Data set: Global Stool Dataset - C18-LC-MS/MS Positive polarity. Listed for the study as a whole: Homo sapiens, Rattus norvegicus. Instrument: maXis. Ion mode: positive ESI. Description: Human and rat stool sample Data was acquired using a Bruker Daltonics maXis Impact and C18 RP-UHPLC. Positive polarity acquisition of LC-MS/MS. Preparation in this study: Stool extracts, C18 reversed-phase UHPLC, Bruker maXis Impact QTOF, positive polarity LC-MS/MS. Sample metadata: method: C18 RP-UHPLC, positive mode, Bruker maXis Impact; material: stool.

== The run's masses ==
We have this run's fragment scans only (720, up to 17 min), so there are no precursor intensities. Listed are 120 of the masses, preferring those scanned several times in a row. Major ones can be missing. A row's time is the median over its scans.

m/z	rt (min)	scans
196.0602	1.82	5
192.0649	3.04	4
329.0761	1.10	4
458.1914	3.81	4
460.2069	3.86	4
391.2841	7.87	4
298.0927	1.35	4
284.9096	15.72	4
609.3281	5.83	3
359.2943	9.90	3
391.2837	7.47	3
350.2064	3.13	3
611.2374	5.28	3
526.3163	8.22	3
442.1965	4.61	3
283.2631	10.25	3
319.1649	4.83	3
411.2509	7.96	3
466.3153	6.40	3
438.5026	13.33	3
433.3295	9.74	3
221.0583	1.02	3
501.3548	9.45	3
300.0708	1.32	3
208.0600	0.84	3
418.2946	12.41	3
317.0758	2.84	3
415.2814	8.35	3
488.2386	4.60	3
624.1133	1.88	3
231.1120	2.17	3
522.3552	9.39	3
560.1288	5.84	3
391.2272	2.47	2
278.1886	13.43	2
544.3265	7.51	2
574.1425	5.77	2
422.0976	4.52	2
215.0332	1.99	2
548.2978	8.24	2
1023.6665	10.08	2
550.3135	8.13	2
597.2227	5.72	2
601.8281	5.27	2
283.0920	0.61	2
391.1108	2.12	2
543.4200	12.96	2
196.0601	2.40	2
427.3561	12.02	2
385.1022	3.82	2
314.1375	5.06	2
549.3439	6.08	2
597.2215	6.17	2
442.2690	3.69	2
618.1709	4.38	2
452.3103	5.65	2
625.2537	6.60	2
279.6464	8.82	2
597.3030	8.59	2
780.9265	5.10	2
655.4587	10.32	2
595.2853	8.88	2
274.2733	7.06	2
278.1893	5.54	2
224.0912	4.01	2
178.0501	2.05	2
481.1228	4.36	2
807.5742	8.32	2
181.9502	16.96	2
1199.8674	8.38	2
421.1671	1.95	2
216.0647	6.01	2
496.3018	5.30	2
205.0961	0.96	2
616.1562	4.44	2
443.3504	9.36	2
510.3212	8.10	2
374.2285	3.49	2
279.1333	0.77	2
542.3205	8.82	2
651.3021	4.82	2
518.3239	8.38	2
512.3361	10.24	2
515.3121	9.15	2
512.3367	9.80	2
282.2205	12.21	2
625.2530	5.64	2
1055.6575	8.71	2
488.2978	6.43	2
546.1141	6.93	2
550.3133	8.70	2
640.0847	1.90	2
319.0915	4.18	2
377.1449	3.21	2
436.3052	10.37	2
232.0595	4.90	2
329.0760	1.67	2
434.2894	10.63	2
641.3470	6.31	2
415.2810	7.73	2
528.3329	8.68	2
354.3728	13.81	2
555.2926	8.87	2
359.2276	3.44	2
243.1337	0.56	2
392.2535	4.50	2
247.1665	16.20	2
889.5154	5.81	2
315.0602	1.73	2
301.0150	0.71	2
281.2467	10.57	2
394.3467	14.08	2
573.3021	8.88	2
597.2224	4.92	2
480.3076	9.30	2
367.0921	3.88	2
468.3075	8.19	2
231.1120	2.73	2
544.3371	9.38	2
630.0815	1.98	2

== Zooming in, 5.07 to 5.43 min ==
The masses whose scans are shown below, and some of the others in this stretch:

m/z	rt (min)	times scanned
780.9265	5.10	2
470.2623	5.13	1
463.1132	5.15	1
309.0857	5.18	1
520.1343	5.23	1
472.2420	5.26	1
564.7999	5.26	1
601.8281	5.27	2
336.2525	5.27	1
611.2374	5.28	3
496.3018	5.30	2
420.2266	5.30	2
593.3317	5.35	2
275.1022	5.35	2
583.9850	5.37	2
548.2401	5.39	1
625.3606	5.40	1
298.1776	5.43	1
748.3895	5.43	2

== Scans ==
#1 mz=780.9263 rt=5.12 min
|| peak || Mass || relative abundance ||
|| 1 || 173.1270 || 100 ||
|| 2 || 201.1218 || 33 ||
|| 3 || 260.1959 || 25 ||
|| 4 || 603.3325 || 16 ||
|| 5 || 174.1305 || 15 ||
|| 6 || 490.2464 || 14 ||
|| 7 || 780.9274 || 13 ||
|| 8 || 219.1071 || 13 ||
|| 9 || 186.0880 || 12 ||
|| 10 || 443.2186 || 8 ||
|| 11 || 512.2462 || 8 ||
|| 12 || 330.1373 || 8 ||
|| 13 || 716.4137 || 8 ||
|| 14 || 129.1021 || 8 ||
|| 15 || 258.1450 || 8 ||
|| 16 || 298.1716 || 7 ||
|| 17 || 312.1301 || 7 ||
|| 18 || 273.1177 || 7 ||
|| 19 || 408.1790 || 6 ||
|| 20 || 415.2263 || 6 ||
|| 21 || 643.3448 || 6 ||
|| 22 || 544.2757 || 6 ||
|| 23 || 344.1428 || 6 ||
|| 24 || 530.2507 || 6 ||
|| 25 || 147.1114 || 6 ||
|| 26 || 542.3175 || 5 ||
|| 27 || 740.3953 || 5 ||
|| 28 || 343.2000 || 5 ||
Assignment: By mass alone: 147.1114 C6H15N2O2+, 129.1021 C6H13N2O+.

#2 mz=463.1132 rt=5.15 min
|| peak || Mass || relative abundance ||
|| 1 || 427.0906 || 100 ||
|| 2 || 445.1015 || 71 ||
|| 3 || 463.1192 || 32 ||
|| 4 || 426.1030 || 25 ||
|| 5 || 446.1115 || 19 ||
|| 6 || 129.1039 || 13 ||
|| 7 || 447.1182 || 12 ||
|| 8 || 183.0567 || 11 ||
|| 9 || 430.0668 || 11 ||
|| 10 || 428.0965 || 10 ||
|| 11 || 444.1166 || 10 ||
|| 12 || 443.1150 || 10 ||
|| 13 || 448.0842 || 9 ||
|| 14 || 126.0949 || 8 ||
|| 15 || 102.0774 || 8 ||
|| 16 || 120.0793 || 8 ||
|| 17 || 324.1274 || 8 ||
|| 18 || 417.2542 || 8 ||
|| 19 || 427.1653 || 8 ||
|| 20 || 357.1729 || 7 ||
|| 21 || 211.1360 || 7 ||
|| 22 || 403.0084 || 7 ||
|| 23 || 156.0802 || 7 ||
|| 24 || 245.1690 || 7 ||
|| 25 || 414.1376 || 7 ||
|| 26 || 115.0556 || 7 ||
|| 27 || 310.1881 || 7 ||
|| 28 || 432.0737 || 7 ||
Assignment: Losses from the precursor: H2O to 445.1015, 2 H2O to 427.0906. By mass alone: 156.0802 C11H10N+. Formula candidates: C21H25BrFN4O2+, score 0.11.

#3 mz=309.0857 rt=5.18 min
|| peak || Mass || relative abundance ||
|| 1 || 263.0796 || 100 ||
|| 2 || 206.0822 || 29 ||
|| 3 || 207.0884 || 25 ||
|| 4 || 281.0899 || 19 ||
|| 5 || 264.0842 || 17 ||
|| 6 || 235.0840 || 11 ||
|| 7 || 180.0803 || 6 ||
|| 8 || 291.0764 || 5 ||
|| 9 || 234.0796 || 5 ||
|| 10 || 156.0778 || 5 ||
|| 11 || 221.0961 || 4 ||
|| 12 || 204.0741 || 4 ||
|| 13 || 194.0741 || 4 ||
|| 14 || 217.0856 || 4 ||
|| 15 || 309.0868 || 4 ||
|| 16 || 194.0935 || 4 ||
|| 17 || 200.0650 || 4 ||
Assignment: [M+H]+ of C17H12N2O4, probably Flazin, O=C(O)c1cc2c([nH]c3ccccc32)c(-c2ccc(CO)o2)n1. Confidence 0.78. Likely class: Harmala alkaloids.
Peak assignments:
  180.0803 C13H10N+
  206.0822 C14H10N2+•
  221.0961 C16H13O+
  235.0840 C15H11N2O+
  263.0796 C16H11N2O2+
  281.0899 C16H13N2O3+
  291.0764 C17H11N2O3+
  309.0868 precursor
Possible structures for C17H12N2O4 [M+H]+ (probability):
  Flazin, O=C(O)c1cc2c([nH]c3ccccc32)c(-c2ccc(CO)o2)n1: 0.78
  not listed: 0.22

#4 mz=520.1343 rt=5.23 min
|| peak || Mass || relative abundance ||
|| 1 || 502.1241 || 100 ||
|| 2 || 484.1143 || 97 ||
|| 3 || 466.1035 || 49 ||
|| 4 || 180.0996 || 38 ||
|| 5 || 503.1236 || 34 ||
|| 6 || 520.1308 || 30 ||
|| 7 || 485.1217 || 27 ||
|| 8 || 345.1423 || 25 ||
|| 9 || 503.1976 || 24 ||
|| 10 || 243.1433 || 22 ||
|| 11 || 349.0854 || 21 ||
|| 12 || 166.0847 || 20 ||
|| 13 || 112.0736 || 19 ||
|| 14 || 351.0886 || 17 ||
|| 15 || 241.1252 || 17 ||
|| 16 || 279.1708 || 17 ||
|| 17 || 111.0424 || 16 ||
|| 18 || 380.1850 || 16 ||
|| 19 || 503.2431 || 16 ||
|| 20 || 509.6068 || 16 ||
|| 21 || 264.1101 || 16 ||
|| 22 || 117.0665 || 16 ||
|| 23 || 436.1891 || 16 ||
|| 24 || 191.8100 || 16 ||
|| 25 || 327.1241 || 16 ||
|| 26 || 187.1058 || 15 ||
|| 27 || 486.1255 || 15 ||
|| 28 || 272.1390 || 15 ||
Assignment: Losses from the precursor: H2O to 502.1241, 2 H2O to 484.1143, 3 H2O to 466.1035.

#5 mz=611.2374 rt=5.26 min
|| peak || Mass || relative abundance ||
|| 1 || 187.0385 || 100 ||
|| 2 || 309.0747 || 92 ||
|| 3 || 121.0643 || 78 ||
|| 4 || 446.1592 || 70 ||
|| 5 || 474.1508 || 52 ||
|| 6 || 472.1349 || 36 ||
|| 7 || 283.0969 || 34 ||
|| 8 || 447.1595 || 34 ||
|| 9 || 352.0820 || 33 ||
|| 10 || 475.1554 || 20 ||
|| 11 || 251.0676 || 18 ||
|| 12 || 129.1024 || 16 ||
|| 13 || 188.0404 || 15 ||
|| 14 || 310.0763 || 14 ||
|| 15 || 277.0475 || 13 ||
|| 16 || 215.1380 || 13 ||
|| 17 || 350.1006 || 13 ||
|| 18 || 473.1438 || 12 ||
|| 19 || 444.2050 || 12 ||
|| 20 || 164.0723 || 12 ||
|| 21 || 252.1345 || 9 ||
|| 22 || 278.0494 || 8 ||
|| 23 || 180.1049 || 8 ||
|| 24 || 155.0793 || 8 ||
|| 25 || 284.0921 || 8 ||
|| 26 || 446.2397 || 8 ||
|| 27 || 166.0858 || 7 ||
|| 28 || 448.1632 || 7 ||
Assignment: Likely formula C35H34N2O8 ([M+H]+, ion C35H35N2O8+). Confidence 0.95.
Peak assignments:
  121.0643 C8H9O+
  129.1024 C6H13N2O+
  166.0858 C9H12NO2+
  187.0385 C11H7O3+
  215.1380 C10H19N2O3+
  251.0676 C16H11O3+
  277.0475 C17H9O4+
  283.0969 C17H15O4+
  284.0921 C16H14NO4+
  309.0747 C18H13O5+
  350.1006 C20H16NO5+
  352.0820 C19H14NO6+
  446.1592 C26H24NO6+
  472.1349 C27H22NO7+
  473.1438 C27H23NO7+•
  474.1508 C27H24NO7+

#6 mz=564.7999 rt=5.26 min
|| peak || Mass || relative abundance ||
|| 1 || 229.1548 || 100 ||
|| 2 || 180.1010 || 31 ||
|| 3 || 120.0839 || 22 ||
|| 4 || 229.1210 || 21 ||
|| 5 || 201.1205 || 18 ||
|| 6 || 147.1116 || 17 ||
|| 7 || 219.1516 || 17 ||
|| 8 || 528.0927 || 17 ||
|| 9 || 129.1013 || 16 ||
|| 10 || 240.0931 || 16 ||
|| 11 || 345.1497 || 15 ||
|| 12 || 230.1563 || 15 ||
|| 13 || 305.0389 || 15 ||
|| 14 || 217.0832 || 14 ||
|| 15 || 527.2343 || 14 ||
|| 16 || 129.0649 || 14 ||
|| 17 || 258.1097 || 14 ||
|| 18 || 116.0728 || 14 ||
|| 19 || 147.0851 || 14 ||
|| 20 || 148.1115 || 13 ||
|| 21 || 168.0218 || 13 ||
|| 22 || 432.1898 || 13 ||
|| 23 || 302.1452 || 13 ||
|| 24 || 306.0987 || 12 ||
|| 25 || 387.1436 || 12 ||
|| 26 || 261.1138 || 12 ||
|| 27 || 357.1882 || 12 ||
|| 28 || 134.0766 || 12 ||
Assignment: By mass alone: 148.1115 C10H14N+, 147.1116 C6H15N2O2+, 129.0649 C5H9N2O2+.

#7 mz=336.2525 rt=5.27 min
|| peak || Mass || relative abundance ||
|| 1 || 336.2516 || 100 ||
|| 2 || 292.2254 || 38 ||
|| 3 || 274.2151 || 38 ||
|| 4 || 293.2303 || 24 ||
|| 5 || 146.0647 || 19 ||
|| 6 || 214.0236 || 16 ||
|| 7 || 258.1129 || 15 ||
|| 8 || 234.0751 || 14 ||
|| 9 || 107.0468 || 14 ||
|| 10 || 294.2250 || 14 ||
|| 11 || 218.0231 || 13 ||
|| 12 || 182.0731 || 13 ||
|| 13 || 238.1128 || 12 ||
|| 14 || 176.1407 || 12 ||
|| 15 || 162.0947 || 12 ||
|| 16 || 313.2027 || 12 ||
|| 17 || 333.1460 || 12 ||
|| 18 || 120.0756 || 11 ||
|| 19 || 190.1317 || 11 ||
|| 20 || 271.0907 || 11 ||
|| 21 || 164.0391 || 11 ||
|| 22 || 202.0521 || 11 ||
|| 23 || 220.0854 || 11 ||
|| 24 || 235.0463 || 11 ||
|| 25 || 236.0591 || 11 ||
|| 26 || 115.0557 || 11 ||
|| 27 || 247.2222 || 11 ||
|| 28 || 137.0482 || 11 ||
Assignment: Best ion formula, uncertain: C20H34NO3+. Some main peaks are unassigned, so the spectrum may be mixed.

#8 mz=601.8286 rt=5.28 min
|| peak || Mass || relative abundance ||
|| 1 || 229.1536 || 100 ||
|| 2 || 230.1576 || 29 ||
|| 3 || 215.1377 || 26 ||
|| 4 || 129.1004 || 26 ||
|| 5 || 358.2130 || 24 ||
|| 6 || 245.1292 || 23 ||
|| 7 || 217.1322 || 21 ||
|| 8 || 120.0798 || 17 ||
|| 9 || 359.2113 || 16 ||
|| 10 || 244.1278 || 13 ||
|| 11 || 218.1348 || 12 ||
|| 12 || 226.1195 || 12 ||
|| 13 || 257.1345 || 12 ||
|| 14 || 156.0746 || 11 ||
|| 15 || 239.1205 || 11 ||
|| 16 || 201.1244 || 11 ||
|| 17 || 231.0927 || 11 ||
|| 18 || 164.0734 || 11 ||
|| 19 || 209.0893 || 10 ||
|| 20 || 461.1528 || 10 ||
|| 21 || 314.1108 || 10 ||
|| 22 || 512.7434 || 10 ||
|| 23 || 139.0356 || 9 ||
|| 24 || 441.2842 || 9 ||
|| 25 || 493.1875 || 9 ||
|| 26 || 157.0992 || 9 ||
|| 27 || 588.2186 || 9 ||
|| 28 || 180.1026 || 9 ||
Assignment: By mass alone: 120.0798 C8H10N+.

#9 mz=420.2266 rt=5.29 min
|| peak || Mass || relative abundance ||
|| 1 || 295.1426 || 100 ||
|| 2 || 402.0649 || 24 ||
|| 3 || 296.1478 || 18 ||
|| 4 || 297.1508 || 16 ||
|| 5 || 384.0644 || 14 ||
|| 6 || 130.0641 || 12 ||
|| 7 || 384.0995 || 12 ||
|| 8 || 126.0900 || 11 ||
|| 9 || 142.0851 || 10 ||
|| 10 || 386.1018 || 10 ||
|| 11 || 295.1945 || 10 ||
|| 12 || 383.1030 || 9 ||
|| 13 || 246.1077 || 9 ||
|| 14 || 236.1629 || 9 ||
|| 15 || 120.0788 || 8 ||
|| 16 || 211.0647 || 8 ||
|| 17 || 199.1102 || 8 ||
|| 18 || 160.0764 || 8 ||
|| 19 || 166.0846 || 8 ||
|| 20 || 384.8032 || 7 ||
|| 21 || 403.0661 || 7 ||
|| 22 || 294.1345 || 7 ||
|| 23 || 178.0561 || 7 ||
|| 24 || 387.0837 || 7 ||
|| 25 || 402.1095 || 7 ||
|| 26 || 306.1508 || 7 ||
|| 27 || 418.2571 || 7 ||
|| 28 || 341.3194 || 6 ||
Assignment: Best ion formula, uncertain: C25H30N3O3+. A better scan would help confirm this. Confidence 0.78.
Peak assignments:
  126.0900 C7H12NO+
  130.0641 C9H8N+
  142.0851 C7H12NO2+
  166.0846 C9H12NO2+
  199.1102 C14H15O+
  236.1629 C14H22NO2+
  295.1426 C18H19N2O2+
  297.1508 C22H19N+•

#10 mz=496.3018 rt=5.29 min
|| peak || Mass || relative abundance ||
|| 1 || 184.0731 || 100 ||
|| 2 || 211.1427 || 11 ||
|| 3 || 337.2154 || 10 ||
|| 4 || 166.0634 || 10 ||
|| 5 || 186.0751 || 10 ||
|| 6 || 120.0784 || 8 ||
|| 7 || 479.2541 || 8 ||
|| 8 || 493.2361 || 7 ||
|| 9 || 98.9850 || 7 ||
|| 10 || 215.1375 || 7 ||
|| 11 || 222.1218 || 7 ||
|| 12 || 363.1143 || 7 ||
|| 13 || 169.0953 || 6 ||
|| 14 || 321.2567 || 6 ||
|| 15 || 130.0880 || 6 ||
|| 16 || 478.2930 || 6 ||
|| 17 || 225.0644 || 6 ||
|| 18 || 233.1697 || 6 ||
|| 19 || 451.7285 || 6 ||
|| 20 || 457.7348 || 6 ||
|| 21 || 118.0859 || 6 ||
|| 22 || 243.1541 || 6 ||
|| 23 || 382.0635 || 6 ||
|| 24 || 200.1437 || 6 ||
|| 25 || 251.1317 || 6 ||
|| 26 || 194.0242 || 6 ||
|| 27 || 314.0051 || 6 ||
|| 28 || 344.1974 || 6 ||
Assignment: Best ion formula, uncertain: C23H47NO8P+. Confidence 0.80. Likely class: Glycerophospholipids.
Peak assignments:
  118.0859 C5H12NO2+
  166.0634 C12H8N+
  184.0731 C5H15NO4P+
  200.1437 C14H18N+
  478.2930 C23H45NO7P+

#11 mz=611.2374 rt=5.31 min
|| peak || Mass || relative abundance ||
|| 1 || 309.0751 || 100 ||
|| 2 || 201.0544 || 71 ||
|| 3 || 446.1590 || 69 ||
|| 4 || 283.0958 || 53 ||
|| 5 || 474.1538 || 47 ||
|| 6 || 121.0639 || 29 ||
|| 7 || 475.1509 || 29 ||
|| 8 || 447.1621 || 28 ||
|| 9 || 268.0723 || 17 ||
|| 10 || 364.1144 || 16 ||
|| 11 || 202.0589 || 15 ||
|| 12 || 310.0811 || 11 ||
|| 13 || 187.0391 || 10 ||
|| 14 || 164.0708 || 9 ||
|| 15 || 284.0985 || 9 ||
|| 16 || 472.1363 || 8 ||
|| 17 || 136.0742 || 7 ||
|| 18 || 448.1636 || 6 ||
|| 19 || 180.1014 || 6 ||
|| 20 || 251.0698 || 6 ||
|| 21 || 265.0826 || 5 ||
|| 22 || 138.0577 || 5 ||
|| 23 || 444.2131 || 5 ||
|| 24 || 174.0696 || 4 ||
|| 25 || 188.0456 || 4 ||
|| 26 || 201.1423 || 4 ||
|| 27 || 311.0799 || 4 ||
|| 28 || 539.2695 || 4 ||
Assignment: Likely formula C35H34N2O8 ([M+H]+, ion C35H35N2O8+). Confidence 0.97.
Peak assignments:
  121.0639 C8H9O+
  136.0742 C8H10NO+
  164.0708 C9H10NO2+
  180.1014 C10H14NO2+
  187.0391 C11H7O3+
  201.0544 C12H9O3+
  251.0698 C16H11O3+
  265.0826 C12H13N2O5+
  268.0723 C16H12O4+•
  283.0958 C17H15O4+
  309.0751 C18H13O5+
  444.2131 C28H30NO4+
  446.1590 C26H24NO6+
  472.1363 C27H22NO7+
  474.1538 C27H24NO7+

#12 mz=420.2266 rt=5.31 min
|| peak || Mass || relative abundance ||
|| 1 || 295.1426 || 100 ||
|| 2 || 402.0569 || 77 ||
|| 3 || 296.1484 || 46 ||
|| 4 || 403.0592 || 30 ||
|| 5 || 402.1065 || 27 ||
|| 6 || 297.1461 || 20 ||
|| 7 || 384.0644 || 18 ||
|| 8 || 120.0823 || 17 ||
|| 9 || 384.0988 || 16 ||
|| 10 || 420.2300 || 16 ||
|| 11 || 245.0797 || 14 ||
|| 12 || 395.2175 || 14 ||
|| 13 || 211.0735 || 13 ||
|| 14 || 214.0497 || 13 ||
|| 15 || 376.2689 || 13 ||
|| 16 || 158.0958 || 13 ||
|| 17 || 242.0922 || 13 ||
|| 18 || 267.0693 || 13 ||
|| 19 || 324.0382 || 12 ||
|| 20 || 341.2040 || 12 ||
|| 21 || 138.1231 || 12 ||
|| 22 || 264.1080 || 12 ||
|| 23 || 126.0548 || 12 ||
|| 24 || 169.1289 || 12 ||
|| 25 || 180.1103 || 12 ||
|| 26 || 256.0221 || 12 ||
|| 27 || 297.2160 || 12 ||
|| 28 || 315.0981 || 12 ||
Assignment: Best ion formula, uncertain: C25H30N3O3+. A better scan would help confirm this. Some main peaks are unassigned, so the spectrum may be mixed.

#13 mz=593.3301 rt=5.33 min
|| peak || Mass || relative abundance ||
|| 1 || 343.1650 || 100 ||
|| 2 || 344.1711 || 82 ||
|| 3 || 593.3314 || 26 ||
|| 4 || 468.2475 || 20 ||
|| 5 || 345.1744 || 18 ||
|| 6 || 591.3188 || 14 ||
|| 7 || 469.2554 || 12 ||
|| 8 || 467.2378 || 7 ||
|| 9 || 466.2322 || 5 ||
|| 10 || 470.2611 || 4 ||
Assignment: Likely formula C33H44N4O6 ([M+H]+, ion C33H45N4O6+). Confidence 0.86.
Peak assignments:
  343.1650 C19H23N2O4+
  344.1711 C19H24N2O4+•
  466.2322 C26H32N3O5+
  467.2378 C28H35O6+
  468.2475 C26H34N3O5+
  469.2554 C28H37O6+
  593.3314 precursor
Possible structures for C33H44N4O6 [M+H]+ (probability):
  CCC1=C(C)C(=O)NC1CC1=NC(=Cc2[nH]c(CC3NC(=O)C(CC)C3C)c(C)c2CCC(=O)O)C(CCC(=O)O)=C1C (in silico): 0.12
  CCC=C(C)C(Cc1[nH]c(C=C2N=C(CC3NC(=O)C(C)=C3CC)C(C)=C2CCC(=O)O)c(CCC(=O)O)c1C)NC=O: 0.04
  not listed: 0.84

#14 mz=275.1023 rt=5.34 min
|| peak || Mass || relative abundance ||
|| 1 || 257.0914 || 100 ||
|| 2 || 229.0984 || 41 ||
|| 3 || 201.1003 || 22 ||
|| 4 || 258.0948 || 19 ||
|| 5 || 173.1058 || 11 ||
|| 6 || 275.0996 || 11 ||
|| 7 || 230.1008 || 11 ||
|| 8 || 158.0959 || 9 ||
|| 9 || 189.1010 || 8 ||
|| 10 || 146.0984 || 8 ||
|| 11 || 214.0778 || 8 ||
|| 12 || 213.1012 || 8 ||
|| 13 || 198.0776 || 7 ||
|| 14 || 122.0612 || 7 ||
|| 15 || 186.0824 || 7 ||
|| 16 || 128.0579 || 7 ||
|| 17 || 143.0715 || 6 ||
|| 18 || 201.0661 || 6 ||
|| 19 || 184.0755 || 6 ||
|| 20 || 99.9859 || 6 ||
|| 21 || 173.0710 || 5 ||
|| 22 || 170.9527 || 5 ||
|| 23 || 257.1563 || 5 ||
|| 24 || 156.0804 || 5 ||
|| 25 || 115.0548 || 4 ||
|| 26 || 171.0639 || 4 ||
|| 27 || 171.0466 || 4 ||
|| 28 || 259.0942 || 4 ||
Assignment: Likely formula C14H14N2O4 ([M+H]+, ion C14H15N2O4+). Confidence 0.92. Likely class: Pyridines and derivatives.
Peak assignments:
  115.0548 C9H7+
  156.0804 C11H10N+
  158.0959 C11H12N+
  171.0639 C8H11O4+
  173.0710 C10H9N2O+
  173.1058 C11H13N2+
  184.0755 C12H10NO+
  189.1010 C11H13N2O+
  201.0661 C11H9N2O2+
  201.1003 C12H13N2O+
  213.1012 C13H13N2O+
  257.0914 C14H13N2O3+
  275.0996 precursor

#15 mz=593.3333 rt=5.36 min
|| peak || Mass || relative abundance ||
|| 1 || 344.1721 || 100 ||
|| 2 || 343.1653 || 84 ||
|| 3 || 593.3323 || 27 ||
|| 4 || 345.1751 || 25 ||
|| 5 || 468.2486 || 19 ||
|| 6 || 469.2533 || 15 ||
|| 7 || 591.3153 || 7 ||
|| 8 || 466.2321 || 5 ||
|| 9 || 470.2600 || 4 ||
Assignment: Likely formula C33H44N4O6 ([M+H]+, ion C33H45N4O6+). Confidence 0.88. Likely class: Tetrapyrroles and derivatives.
Peak assignments:
  343.1653 C19H23N2O4+
  466.2321 C26H32N3O5+
  469.2533 C28H37O6+
  470.2600 C26H36N3O5+
  593.3323 precursor
Possible structures for C33H44N4O6 [M+H]+ (probability):
  CCC1=C(C)C(=O)NC1CC1=NC(=Cc2[nH]c(CC3NC(=O)C(CC)C3C)c(C)c2CCC(=O)O)C(CCC(=O)O)=C1C (in silico): 0.12
  CCC=C(C)C(Cc1[nH]c(C=C2N=C(CC3NC(=O)C(C)=C3CC)C(C)=C2CCC(=O)O)c(CCC(=O)O)c1C)NC=O: 0.04
  not listed: 0.84

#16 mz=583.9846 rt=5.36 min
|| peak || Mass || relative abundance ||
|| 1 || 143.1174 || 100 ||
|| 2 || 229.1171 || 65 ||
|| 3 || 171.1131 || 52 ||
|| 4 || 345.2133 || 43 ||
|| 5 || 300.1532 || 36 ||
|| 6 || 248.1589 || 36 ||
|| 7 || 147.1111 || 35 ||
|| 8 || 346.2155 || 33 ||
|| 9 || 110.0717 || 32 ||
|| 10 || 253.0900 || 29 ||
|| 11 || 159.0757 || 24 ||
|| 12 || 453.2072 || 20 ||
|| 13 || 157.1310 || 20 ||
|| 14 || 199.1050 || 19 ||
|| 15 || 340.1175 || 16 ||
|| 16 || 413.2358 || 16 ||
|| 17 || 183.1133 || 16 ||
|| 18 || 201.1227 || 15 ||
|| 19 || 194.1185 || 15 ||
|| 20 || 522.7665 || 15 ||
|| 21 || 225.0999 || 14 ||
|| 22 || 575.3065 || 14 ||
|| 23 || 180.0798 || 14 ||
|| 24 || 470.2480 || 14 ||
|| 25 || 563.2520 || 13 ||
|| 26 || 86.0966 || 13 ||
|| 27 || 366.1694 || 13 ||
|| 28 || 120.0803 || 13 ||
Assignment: By mass alone: 147.1111 C6H15N2O2+, 120.0803 C8H10N+, 86.0966 C5H12N+.

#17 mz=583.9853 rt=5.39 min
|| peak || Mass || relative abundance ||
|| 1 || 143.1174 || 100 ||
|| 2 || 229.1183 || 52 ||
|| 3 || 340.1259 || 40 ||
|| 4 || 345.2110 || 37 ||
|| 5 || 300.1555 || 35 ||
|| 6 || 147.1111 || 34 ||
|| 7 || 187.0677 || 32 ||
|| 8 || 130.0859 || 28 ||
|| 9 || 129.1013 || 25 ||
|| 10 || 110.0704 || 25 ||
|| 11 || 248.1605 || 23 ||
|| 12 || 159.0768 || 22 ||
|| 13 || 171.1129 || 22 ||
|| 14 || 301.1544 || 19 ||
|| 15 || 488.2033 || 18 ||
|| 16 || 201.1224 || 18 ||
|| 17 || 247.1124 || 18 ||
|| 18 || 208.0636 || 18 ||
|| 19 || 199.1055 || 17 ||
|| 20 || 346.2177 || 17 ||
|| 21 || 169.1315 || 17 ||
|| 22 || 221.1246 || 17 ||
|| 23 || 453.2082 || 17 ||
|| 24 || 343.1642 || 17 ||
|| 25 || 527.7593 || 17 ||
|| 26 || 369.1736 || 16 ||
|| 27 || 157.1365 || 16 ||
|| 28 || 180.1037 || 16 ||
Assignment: By mass alone: 147.1111 C6H15N2O2+, 110.0704 C5H8N3+.

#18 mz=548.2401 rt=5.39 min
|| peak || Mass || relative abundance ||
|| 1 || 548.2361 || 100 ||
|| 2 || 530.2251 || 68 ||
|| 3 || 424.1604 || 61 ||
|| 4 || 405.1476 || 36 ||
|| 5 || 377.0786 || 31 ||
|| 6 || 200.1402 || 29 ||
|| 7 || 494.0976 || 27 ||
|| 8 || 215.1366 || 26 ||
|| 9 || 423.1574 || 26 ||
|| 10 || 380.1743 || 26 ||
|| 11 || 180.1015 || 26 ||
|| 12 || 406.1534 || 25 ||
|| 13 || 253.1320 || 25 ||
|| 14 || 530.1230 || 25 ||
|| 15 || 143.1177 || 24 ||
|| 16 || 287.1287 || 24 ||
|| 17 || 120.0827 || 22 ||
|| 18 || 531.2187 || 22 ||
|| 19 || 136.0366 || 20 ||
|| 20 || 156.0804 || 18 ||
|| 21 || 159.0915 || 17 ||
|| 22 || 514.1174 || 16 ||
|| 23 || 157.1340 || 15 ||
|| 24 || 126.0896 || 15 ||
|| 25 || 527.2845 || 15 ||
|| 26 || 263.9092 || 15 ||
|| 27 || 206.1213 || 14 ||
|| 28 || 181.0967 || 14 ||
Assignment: By mass alone: 156.0804 C11H10N+, 143.1177 C7H15N2O+.

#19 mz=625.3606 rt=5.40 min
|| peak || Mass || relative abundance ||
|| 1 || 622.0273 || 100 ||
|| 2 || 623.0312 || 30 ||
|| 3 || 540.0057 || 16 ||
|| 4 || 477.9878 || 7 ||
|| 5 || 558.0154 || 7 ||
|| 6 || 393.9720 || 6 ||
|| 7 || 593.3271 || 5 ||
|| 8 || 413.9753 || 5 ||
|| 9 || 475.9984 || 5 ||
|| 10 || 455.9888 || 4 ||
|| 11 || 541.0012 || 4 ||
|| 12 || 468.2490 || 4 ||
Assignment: Best ion formula, uncertain: C34H49N4O7+. A better scan would help confirm this. Some main peaks are unassigned, so the spectrum may be mixed.

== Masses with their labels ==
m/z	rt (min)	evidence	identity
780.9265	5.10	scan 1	unassigned
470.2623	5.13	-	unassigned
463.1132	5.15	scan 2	unassigned
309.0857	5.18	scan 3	likely Flazin, C17H12N2O4 [M+H]+
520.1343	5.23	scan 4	unassigned
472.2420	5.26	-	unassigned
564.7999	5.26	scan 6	unassigned
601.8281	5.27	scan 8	unassigned
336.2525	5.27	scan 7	tentatively C20H34NO3+ (the spectrum may be mixed)
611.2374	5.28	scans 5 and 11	probably C35H34N2O8 [M+H]+
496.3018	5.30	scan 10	tentatively C23H47NO8P+
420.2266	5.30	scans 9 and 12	tentatively C25H30N3O3+
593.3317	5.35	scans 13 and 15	probably C33H44N4O6 [M+H]+
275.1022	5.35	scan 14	probably C14H14N2O4 [M+H]+
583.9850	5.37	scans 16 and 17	unassigned
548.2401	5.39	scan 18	unassigned
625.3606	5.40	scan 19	tentatively C34H49N4O7+ (the spectrum may be mixed)
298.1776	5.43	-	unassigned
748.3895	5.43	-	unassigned